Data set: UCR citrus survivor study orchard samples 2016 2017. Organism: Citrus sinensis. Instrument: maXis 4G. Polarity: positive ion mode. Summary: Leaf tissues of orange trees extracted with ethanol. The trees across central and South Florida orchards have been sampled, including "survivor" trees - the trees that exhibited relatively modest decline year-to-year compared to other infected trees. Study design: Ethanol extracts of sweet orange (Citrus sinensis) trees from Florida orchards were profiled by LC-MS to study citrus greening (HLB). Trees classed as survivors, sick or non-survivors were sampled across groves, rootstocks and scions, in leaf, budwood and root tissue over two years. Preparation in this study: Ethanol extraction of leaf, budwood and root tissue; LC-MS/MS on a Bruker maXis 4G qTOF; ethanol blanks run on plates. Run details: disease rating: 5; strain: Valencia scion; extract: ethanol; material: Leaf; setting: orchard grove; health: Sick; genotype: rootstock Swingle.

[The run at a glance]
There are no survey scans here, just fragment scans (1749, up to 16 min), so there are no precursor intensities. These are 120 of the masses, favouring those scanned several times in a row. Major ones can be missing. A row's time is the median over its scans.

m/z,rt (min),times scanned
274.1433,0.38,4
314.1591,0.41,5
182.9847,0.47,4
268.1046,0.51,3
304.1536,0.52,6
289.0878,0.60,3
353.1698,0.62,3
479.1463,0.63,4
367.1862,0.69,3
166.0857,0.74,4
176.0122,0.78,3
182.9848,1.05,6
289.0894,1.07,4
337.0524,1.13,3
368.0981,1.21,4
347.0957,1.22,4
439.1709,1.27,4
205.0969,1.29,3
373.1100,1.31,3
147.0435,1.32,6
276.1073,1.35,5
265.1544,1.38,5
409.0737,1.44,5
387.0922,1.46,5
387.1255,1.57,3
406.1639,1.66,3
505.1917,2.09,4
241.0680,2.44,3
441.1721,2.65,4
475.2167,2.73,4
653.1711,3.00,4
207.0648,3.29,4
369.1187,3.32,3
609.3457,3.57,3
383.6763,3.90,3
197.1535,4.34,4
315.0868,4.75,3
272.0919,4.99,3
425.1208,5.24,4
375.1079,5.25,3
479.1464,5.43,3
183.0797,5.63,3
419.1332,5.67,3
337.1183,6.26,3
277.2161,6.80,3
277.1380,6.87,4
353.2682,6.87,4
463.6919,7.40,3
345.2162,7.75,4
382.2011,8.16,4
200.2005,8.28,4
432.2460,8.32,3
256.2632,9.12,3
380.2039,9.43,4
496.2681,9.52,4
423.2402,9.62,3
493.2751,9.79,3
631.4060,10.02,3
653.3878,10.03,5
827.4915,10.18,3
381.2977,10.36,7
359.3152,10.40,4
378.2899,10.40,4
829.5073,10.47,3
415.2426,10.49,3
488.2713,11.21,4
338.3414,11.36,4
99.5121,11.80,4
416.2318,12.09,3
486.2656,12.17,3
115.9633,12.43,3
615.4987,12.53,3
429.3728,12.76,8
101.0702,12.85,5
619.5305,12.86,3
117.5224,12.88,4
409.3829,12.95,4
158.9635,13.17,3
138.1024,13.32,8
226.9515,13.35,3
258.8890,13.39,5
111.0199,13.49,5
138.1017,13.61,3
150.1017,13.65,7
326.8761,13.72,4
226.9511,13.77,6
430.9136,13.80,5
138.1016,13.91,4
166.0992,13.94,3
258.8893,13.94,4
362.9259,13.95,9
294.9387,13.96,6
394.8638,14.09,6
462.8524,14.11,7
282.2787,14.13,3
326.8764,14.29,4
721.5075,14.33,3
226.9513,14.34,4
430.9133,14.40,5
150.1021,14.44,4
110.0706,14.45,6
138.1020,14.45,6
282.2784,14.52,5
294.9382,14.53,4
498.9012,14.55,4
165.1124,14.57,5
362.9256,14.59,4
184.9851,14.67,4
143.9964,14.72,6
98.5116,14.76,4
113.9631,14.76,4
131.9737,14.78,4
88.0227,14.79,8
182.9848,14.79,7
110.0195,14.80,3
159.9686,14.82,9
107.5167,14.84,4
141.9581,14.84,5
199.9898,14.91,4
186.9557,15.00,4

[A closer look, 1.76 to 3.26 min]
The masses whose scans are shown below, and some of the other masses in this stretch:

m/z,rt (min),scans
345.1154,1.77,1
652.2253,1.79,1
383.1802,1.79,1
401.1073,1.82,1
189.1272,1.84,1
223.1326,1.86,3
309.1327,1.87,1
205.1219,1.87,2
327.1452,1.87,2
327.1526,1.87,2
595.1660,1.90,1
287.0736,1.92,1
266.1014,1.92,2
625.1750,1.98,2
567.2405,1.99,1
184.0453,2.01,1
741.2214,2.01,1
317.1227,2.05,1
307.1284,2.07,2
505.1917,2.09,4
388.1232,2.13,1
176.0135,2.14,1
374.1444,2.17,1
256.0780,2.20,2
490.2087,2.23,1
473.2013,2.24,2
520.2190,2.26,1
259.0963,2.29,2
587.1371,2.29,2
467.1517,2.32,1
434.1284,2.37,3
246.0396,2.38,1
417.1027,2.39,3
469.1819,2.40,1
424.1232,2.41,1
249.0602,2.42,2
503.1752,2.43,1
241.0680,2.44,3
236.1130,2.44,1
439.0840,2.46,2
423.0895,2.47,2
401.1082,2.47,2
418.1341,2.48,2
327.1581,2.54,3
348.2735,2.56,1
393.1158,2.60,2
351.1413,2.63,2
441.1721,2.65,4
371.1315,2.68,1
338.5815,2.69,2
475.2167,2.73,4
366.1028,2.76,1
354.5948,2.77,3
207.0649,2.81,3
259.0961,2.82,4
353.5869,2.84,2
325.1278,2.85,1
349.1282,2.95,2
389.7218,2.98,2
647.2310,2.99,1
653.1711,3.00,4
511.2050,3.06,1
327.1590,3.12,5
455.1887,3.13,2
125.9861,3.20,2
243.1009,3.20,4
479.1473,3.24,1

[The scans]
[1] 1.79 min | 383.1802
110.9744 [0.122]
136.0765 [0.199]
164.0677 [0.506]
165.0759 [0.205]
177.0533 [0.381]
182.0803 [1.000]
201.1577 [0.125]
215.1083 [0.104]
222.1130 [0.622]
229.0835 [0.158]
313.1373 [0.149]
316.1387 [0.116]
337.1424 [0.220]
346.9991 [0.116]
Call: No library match. Formula candidates: C18H27N2O7+, score 0.15. By mass alone: 136.0765 C8H10NO+. Often a marker: 136.0765 (tyrosine immonium); isomers are possible.

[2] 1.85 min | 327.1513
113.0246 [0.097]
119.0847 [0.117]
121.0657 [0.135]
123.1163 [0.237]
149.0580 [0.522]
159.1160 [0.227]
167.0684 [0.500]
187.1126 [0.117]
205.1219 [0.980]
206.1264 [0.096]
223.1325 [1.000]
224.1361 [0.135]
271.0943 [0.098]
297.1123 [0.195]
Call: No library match. No confident formula. By mass alone: 121.0657 C8H9O+, 113.0246 C5H5O3+.

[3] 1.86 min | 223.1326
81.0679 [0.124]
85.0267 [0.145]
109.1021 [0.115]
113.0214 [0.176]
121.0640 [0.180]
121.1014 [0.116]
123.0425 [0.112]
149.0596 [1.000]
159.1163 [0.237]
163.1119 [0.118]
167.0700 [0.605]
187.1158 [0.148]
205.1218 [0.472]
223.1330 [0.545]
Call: Ion formula C13H19O3+; adduct and structure open.
Fragment ions: m/z 109.1021 C8H13+; m/z 121.0640 C8H9O+; m/z 121.1014 C9H13+; m/z 123.0425 C7H7O2+; m/z 149.0596 C9H9O2+ loss of C4H10O; m/z 159.1163 C12H15+ loss of CH2O2 + H2O; m/z 163.1119 C11H15O+ loss of C2H4O2; m/z 167.0700 C9H11O3+ loss of C4H8; m/z 205.1218 C13H17O2+ loss of H2O; m/z 223.1330 C13H19O3+ (precursor)

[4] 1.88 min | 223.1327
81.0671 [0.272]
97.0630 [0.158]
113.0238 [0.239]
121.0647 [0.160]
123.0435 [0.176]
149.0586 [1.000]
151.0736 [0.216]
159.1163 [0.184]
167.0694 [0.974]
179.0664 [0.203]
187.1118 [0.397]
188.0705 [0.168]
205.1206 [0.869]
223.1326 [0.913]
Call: Ion formula C13H19O3+; adduct and structure open.
Fragment ions: m/z 113.0238 C5H5O3+; m/z 121.0647 C8H9O+; m/z 123.0435 C7H7O2+; m/z 149.0586 C9H9O2+ loss of C4H10O; m/z 159.1163 C12H15+ loss of CH2O2 + H2O; m/z 167.0694 C9H11O3+ loss of C4H8; m/z 187.1118 C13H15O+ loss of 2 H2O; m/z 205.1206 C13H17O2+ loss of H2O; m/z 223.1326 C13H19O3+ (precursor)

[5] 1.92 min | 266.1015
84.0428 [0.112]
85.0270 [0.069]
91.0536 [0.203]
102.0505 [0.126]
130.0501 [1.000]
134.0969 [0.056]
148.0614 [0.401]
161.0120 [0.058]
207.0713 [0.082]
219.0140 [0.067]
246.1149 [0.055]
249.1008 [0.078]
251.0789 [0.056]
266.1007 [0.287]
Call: C13H15NO5, [M+H]+: N-Phenylacetylglutamic acid or an isomer (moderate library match). O=C(O)CCC(NC(=O)Cc1ccccc1)C(=O)O.
Fragment ions: m/z 85.0270 C4H5O2+; m/z 91.0536 C7H7+; m/z 130.0501 C5H8NO3+; m/z 148.0614 C5H10NO4+; m/z 266.1007 C13H16NO5+ (precursor)

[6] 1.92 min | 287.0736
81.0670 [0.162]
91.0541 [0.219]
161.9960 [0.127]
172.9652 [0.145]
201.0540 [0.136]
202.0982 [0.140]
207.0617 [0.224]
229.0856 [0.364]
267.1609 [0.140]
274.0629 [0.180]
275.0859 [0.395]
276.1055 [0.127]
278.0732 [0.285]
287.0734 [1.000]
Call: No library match. No confident formula. By mass alone: 91.0541 C7H7+. Often a marker: 91.0541 (benzyl or tropylium); isomers are possible.

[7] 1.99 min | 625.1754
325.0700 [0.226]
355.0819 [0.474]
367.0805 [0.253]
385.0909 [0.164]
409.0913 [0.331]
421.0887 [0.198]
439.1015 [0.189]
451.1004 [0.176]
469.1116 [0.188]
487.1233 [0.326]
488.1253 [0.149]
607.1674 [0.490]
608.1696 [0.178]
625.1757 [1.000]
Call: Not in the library, but it fragments like 5,7-dihydroxy-3-(4-hydroxyphenyl)-6,8-bis[3,4,5-trihydroxy-6-(hydroxymethyl)oxan-2-yl]chromen-4-one (O=c1c(-c2ccc(O)cc2)coc2c(C3OC(CO)C(O)C(O)C3O)c(O)c(C3OC(CO)C(O)C(O)C3O)c(O)c12) offset by +30.0106 = +CH2O. So [M+H]+ of C28H32O16. Treat the relationship as a lead only.
Fragment ions: m/z 325.0700 C18H13O6+; m/z 355.0819 C19H15O7+; m/z 367.0805 C20H15O7+; m/z 385.0909 C20H17O8+; m/z 487.1233 C24H23O11+; m/z 625.1757 C28H33O16+ (precursor)

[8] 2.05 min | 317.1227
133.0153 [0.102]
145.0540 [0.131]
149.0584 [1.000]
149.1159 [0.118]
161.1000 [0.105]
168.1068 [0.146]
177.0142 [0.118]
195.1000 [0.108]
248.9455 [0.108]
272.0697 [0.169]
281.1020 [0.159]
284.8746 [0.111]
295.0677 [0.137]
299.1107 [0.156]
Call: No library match. No confident formula. Losses from the precursor: H2O to 299.1107, 2 H2O to 281.1020. By mass alone: 149.1159 C7H17O3+.

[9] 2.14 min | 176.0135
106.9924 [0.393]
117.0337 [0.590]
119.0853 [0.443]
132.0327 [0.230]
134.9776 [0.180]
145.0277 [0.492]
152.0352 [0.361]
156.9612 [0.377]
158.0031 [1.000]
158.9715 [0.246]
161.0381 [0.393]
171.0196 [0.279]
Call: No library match. No confident formula. Losses from the precursor: H2O to 158.0031.

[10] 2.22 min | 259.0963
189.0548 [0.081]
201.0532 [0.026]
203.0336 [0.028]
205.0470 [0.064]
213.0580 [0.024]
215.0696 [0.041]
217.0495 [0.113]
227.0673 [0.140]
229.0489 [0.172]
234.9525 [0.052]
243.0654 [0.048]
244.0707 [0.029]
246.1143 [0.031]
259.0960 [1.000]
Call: Ion formula C15H15O4+; adduct and structure open.
Fragment ions: m/z 189.0548 C11H9O3+ loss of C4H6O; m/z 201.0532 C12H9O3+ loss of C3H6O; m/z 203.0336 C11H7O4+ loss of C4H8; m/z 215.0696 C13H11O3+ loss of C2H4O; m/z 217.0495 C12H9O4+ loss of C3H6; m/z 229.0489 C13H9O4+ loss of C2H6; m/z 243.0654 C14H11O4+ loss of CH4; m/z 259.0960 C15H15O4+ (precursor)
Ranked candidates for C15H14O4 [M+H]+: Xanthoxyletin, COc1c2c(cc3oc(=O)ccc13)OC(C)(C)C=C2, p=0.25; Alloxanthoxyletin, COc1cc2oc(=O)ccc2c2c1C=CC(C)(C)O2, p=0.07; 4-methoxy-8,8-dimethylpyrano[2,3-f]chromen-2-one, COc1cc(=O)oc2c3c(ccc12)OC(C)(C)C=C3, p=0.04; not listed, p=0.64

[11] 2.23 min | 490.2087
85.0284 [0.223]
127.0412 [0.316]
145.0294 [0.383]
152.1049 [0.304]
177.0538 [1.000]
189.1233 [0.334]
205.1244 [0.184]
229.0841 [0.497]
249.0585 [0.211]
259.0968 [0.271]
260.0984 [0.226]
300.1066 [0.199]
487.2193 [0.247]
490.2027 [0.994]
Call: C25H32NO9+; most likely C25H31NO9 as [M+H]+. No structure assigned. This scan alone may not settle the call.
Fragment ions: m/z 85.0284 C4H5O2+; m/z 145.0294 C9H5O2+; m/z 177.0538 C10H9O3+; m/z 229.0841 C14H13O3+; m/z 249.0585 C9H13O8+; m/z 259.0968 C15H15O4+; m/z 260.0984 C7H18NO9+; m/z 300.1066 C13H18NO7+; m/z 490.2027 C25H32NO9+ (precursor)
Ranked candidates for C25H31NO9 [M+H]+: CNCCc1ccc(OC2OC(COC(=O)C=Cc3ccc(O)c(OC)c3)C(O)C(O)C2O)cc1 (in silico), p=0.18; not listed, p=0.82

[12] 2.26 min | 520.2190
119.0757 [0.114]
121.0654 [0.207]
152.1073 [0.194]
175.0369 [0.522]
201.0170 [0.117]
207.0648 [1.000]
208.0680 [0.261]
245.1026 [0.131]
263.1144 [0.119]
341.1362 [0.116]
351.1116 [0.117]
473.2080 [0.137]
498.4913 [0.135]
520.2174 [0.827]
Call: C26H34NO10+; most likely C26H33NO10 as [M+H]+. No structure assigned. Class: Cinnamic acids and derivatives. This scan alone may not settle the call.
Fragment ions: m/z 121.0654 C8H9O+; m/z 152.1073 C9H14NO+; m/z 207.0648 C11H11O4+; m/z 245.1026 C11H17O6+; m/z 341.1362 C20H21O5+; m/z 520.2174 C26H34NO10+ (precursor)
Ranked candidates for C26H33NO10 [M+H]+: CNCCc1ccc(OC2OC(COC(=O)C=Cc3cc(OC)c(O)c(OC)c3)C(O)C(O)C2O)cc1 (in silico), p=0.19; not listed, p=0.81

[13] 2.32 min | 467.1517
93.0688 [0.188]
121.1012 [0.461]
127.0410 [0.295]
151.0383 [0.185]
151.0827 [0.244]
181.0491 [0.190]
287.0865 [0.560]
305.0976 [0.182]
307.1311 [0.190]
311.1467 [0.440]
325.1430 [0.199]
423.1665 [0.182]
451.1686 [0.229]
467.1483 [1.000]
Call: Ion formula probably C20H28NaO11+. Another ion of the same compound would help confirm this.
Fragment ions: m/z 93.0688 C7H9+; m/z 121.1012 C9H13+; m/z 151.0383 C8H7O3+; m/z 181.0491 C9H9O4+; m/z 287.0865 C14H16NaO5+; m/z 305.0976 C14H18NaO6+; m/z 325.1430 C18H22NaO4+; m/z 467.1483 C20H28NaO11+ (precursor)

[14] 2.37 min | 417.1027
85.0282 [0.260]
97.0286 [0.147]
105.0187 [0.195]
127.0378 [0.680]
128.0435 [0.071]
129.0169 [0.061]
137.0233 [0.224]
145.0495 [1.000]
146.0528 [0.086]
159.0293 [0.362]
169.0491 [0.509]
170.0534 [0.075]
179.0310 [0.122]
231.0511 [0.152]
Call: C17H21O12+; most likely C17H20O12 as [M+H]+. No structure assigned.
Fragment ions: m/z 85.0282 C4H5O2+; m/z 97.0286 C5H5O2+; m/z 105.0187 C3H5O4+; m/z 127.0378 C6H7O3+; m/z 129.0169 C5H5O4+; m/z 137.0233 C7H5O3+; m/z 145.0495 C6H9O4+; m/z 159.0293 C6H7O5+; m/z 169.0491 C8H9O4+; m/z 231.0511 C9H11O7+

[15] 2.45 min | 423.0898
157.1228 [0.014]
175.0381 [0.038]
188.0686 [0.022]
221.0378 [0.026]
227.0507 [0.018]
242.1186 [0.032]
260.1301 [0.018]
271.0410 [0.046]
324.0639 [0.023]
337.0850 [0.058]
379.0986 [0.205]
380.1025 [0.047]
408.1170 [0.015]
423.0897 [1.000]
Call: C17H20NaO11+; most likely C17H20O11 as [M+Na]+. No structure assigned.
Fragment ions: m/z 157.1228 C9H17O2+; m/z 175.0381 C10H7O3+; m/z 271.0410 C9H12NaO8+; m/z 379.0986 C16H20NaO9+ loss of CO2; m/z 423.0897 C17H20NaO11+ (precursor)

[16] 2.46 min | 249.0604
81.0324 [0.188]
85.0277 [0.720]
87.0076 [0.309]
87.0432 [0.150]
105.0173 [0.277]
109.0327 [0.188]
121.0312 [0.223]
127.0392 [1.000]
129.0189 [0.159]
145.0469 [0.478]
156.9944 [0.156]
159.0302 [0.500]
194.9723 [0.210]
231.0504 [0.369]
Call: Ion formula C9H13O8+; adduct and structure open.
Fragment ions: m/z 81.0324 C5H5O+; m/z 85.0277 C4H5O2+; m/z 87.0076 C3H3O3+; m/z 87.0432 C4H7O2+; m/z 105.0173 C3H5O4+; m/z 127.0392 C6H7O3+; m/z 129.0189 C5H5O4+; m/z 231.0504 C9H11O7+ loss of H2O

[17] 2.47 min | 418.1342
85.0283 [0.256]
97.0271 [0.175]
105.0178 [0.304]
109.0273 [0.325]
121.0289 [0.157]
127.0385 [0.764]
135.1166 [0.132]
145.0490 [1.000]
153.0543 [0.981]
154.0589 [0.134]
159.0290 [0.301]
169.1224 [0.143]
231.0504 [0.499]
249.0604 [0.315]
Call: Appears at about the same time as scan 15, and together they fit one molecule, C17H20O11, as [M+Na]+ there and [M+NH4]+ here. That would make the ion C17H24NO11+.
Fragment ions: m/z 85.0283 C4H5O2+; m/z 97.0271 C5H5O2+; m/z 105.0178 C3H5O4+; m/z 109.0273 C6H5O2+; m/z 121.0289 C7H5O2+; m/z 127.0385 C6H7O3+; m/z 135.1166 C10H15+; m/z 145.0490 C6H9O4+; m/z 153.0543 C8H9O3+; m/z 159.0290 C6H7O5+; m/z 169.1224 C10H17O2+; m/z 231.0504 C9H11O7+; m/z 249.0604 C9H13O8+
Ranked candidates for C17H20O11 [M+NH4]+: COC(=O)c1ccccc1OC1OC(COC(=O)CC(=O)O)C(O)C(O)C1O (in silico), p=0.11; not listed, p=0.89

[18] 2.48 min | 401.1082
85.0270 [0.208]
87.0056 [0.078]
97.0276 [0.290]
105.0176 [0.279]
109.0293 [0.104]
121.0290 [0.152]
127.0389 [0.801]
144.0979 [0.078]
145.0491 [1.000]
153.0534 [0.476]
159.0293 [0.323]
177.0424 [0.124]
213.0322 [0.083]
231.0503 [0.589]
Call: Comes out with scan 15, and together they fit one molecule, C17H20O11, as [M+Na]+ there and [M+H]+ here. That would make the ion C17H21O11+.
Fragment ions: m/z 85.0270 C4H5O2+; m/z 97.0276 C5H5O2+; m/z 105.0176 C3H5O4+; m/z 109.0293 C6H5O2+; m/z 121.0290 C7H5O2+; m/z 127.0389 C6H7O3+; m/z 145.0491 C6H9O4+; m/z 153.0534 C8H9O3+; m/z 159.0293 C6H7O5+; m/z 231.0503 C9H11O7+
Ranked candidates for C17H20O11 [M+H]+: COC(=O)c1ccccc1OC1OC(COC(=O)CC(=O)O)C(O)C(O)C1O (in silico), p=0.18; not listed, p=0.82

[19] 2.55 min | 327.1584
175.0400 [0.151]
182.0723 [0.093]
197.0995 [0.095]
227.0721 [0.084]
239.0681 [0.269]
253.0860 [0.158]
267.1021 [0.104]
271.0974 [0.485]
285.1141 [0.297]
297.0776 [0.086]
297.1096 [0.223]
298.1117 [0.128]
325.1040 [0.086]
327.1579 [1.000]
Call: Ion formula C20H23O4+; adduct and structure open.
Fragment ions: m/z 175.0400 C10H7O3+; m/z 239.0681 C15H11O3+ loss of C5H12O; m/z 253.0860 C16H13O3+ loss of C4H10O; m/z 267.1021 C17H15O3+ loss of C3H8O; m/z 271.0974 C16H15O4+ loss of C4H8; m/z 285.1141 C17H17O4+ loss of C3H6; m/z 297.1096 C18H17O4+ loss of C2H6; m/z 327.1579 C20H23O4+ (precursor)
Ranked candidates for C20H22O4 [M+H]+: Dentatin, C=CC(C)(C)c1c2c(c(OC)c3ccc(=O)oc13)C=CC(C)(C)O2, p=0.24; COc1cc(C=Cc2cc(O)c(CC=C(C)C)c(O)c2)ccc1O, p=0.06; not listed, p=0.70

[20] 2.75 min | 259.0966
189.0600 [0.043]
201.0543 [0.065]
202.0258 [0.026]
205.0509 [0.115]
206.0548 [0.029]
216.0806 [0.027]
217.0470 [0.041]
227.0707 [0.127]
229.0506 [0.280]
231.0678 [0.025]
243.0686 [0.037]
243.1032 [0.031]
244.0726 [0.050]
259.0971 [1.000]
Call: C15H15O4+; most likely C15H14O4 as [M+H]+. No structure assigned.
Fragment ions: m/z 201.0543 C12H9O3+ loss of C3H6O; m/z 205.0509 C11H9O4+ loss of C4H6; m/z 227.0707 C14H11O3+ loss of CH4O; m/z 229.0506 C13H9O4+ loss of C2H6; m/z 259.0971 C15H15O4+ (precursor)
Ranked candidates for C15H14O4 [M+H]+: Xanthoxyletin, COc1c2c(cc3oc(=O)ccc13)OC(C)(C)C=C2, p=0.24; 5-Methoxyseselin, COc1cc2c(c3oc(=O)ccc13)C=CC(C)(C)O2, p=0.07; not listed, p=0.69

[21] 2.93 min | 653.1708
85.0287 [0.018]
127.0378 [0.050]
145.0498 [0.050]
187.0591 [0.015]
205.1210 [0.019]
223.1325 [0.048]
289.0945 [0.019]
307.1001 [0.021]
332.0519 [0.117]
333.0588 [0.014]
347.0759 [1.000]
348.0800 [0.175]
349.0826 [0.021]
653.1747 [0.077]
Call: Ion formula C29H33O17+; adduct and structure open.
Fragment ions: m/z 127.0378 C6H7O3+; m/z 145.0498 C6H9O4+; m/z 223.1325 C13H19O3+; m/z 347.0759 C17H15O8+; m/z 653.1747 C29H33O17+ (precursor)

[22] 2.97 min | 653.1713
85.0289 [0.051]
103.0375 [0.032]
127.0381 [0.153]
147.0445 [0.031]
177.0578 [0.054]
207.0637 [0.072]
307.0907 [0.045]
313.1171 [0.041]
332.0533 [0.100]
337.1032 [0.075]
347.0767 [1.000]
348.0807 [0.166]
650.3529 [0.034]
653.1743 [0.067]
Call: C29H33O17+; most likely C29H32O17 as [M+H]+. No structure assigned.
Fragment ions: m/z 85.0289 C4H5O2+; m/z 127.0381 C6H7O3+; m/z 207.0637 C11H11O4+; m/z 347.0767 C17H15O8+; m/z 653.1743 C29H33O17+ (precursor)
Ranked candidates for C29H32O17 [M+H]+: COc1cc(-c2oc3c(OC)c(O)cc(O)c3c(=O)c2OC2OC(COC(=O)CC(C)(O)CC(=O)O)C(O)C(O)C2O)ccc1O, p=0.29; COc1cc(-c2oc3cc(O)c(OC)c(O)c3c(=O)c2OC2OC(COC(=O)CC(C)(O)CC(=O)O)C(O)C(O)C2O)ccc1O (in silico), p=0.07; not listed, p=0.64

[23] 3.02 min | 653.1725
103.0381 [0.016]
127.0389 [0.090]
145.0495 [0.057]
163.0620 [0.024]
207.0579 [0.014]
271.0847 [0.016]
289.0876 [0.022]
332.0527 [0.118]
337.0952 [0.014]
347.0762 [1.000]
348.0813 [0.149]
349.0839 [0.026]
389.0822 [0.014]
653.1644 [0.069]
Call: Ion formula C29H33O17+; adduct and structure open.
Fragment ions: m/z 127.0389 C6H7O3+; m/z 145.0495 C6H9O4+; m/z 347.0762 C17H15O8+; m/z 653.1644 C29H33O17+ (precursor)

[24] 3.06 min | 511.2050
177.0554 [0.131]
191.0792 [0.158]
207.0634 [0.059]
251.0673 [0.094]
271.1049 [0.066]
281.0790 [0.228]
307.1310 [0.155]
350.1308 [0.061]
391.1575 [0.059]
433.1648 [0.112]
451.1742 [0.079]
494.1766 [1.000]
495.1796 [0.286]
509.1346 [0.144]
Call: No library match. Formula candidates: C25H32N2NaO8+, score 0.60; C27H31N2O8+, score 0.30; C22H31N4O10+, score 0.09. Top candidate: [M+Na]+ of C25H32N2O8. If C25H32N2NaO8+: fragment formulas: 494.1766 C25H29NNaO8+, 451.1742 C24H28NaO7+, 433.1648 C24H26NaO6+, 191.0792 C8H12N2NaO2+, 177.0554 C10H9O3+. Losses from the precursor: NH3 to 494.1766.

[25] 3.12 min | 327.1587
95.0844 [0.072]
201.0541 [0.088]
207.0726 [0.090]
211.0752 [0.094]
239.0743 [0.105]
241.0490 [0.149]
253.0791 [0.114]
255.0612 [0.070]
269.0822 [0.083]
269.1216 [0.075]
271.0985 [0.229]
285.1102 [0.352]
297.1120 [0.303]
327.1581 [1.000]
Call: Ion formula C20H23O4+; adduct and structure open.
Fragment ions: m/z 95.0844 C7H11+; m/z 201.0541 C12H9O3+; m/z 211.0752 C14H11O2+; m/z 241.0490 C14H9O4+ loss of C6H14; m/z 269.0822 C16H13O4+ loss of C4H10; m/z 271.0985 C16H15O4+ loss of C4H8; m/z 285.1102 C17H17O4+ loss of C3H6; m/z 297.1120 C18H17O4+ loss of C2H6; m/z 327.1581 C20H23O4+ (precursor)
Ranked candidates for C20H22O4 [M+H]+: Dentatin, C=CC(C)(C)c1c2c(c(OC)c3ccc(=O)oc13)C=CC(C)(C)O2, p=0.24; C=CCc1cc(O)c(O)c(-c2cc(CC=C)cc(OC)c2OC)c1, p=0.15; C=CCc1cc(OC)c(O)c(-c2cc(CC=C)c(O)c(OC)c2)c1, p=0.12; Dehydrodieugenol, C=CCc1cc(OC)c(O)c(-c2cc(CC=C)cc(OC)c2O)c1, p=0.10; not listed, p=0.39

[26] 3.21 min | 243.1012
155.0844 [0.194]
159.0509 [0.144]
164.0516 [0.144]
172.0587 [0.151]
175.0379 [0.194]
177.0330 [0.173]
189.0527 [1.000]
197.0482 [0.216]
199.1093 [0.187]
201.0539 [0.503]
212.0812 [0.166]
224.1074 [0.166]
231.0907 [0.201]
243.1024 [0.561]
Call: Ion formula probably C15H15O3+.
Fragment ions: m/z 155.0844 C12H11+ loss of C3H4O3; m/z 175.0379 C10H7O3+ loss of C5H8; m/z 189.0527 C11H9O3+ loss of C4H6; m/z 201.0539 C12H9O3+ loss of C3H6; m/z 243.1024 C15H15O3+ (precursor)
Ranked candidates: Auraptenol, C=C(C)C(O)Cc1c(OC)ccc2ccc(=O)oc12 as [M+H-H2O]+, p=0.12; 2,2,4-trimethylpyrano[3,2-c]chromen-5-one, CC1=CC(C)(C)Oc2c1c(=O)oc1ccccc21 as [M+H]+, p=0.05; Cc1cccc2oc3c(c(=O)c12)CC(O)C(C)(C)O3 as [M+H-H2O]+, p=0.04; not listed, p=0.79

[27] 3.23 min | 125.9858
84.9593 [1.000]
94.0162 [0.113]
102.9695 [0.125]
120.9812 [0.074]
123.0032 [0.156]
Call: Likely calcium adduct ion: CaC3H4NO2+. This scan alone may not settle the call.

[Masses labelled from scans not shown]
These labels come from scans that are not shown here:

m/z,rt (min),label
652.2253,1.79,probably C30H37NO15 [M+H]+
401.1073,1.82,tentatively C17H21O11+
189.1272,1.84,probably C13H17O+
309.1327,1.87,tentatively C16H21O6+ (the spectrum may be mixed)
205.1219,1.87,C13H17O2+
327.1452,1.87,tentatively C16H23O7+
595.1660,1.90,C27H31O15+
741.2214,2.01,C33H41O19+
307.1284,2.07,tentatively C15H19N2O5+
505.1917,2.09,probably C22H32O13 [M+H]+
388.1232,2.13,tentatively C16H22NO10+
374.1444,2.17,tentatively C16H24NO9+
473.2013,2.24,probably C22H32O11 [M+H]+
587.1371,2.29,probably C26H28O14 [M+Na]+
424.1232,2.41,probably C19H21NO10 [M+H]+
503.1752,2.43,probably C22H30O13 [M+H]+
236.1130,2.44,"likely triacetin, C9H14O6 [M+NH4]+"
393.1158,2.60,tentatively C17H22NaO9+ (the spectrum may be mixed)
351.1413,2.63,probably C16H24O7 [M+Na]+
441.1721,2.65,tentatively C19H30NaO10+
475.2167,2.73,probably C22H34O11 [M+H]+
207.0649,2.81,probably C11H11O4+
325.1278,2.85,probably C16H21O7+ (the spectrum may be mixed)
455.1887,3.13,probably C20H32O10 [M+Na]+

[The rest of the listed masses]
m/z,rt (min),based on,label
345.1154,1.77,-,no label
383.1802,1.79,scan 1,no label
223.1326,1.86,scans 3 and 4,C13H19O3+
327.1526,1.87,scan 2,no label
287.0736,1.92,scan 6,no label
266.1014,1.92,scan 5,"tentatively N-Phenylacetylglutamic acid or an isomer, C13H15NO5 [M+H]+"
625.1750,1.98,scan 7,probably C28H32O16 [M+H]+
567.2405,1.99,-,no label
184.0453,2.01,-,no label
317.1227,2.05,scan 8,no label
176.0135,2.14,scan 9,no label
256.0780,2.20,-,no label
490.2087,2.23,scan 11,probably C25H31NO9 [M+H]+
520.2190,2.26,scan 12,probably C26H33NO10 [M+H]+
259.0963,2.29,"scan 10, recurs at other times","C15H15O4+ (perhaps background, or a peak's tail)"
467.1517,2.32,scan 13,tentatively C20H28NaO11+
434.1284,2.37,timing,probably [M+NH4]+ of the molecule that gives 417.1027 (C17H20O12)
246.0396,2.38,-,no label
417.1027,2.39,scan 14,probably C17H20O12 [M+H]+
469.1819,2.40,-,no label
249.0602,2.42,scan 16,C9H13O8+
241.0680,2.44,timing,probably [M+Na]+ of the molecule that gives 236.1130 (likely triacetin)
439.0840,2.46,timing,probably [M+Na]+ of the molecule that gives 417.1027 (C17H20O12)
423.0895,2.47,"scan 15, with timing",probably [M+Na]+ of the molecule that gives 401.1082 (C17H20O11)
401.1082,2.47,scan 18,probably C17H20O11 [M+H]+
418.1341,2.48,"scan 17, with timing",probably [M+NH4]+ of the molecule that gives 401.1082 (C17H20O11)
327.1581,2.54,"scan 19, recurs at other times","C20H23O4+ (perhaps background, or a peak's tail)"
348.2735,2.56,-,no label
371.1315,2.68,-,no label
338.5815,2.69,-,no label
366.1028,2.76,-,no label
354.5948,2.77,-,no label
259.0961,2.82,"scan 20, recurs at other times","probably C15H14O4 [M+H]+ (perhaps background, or a peak's tail)"
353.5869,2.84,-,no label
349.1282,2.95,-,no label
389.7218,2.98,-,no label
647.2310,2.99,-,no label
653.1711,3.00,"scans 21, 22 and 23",probably C29H32O17 [M+H]+
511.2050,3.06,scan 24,no label
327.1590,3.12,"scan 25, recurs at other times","C20H23O4+ (perhaps background, or a peak's tail)"
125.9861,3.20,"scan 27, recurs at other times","probably a calcium adduct ion (perhaps background, or a peak's tail)"
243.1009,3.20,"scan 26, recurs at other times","tentatively C15H15O3+ (perhaps background, or a peak's tail)"
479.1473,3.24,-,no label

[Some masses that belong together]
- At 2.39 min, 3 masses probably come from one molecule, C17H20O12: 417.1027 [M+H]+, 439.0840 [M+Na]+ and 434.1284 [M+NH4]+.
- At 2.44 min, 2 masses probably come from one molecule, likely triacetin (C9H14O6): 236.1130 [M+NH4]+ and 241.0680 [M+Na]+.
- At 2.47 min, 3 masses probably come from one molecule, C17H20O11: 401.1082 [M+H]+, 423.0895 [M+Na]+ and 418.1341 [M+NH4]+.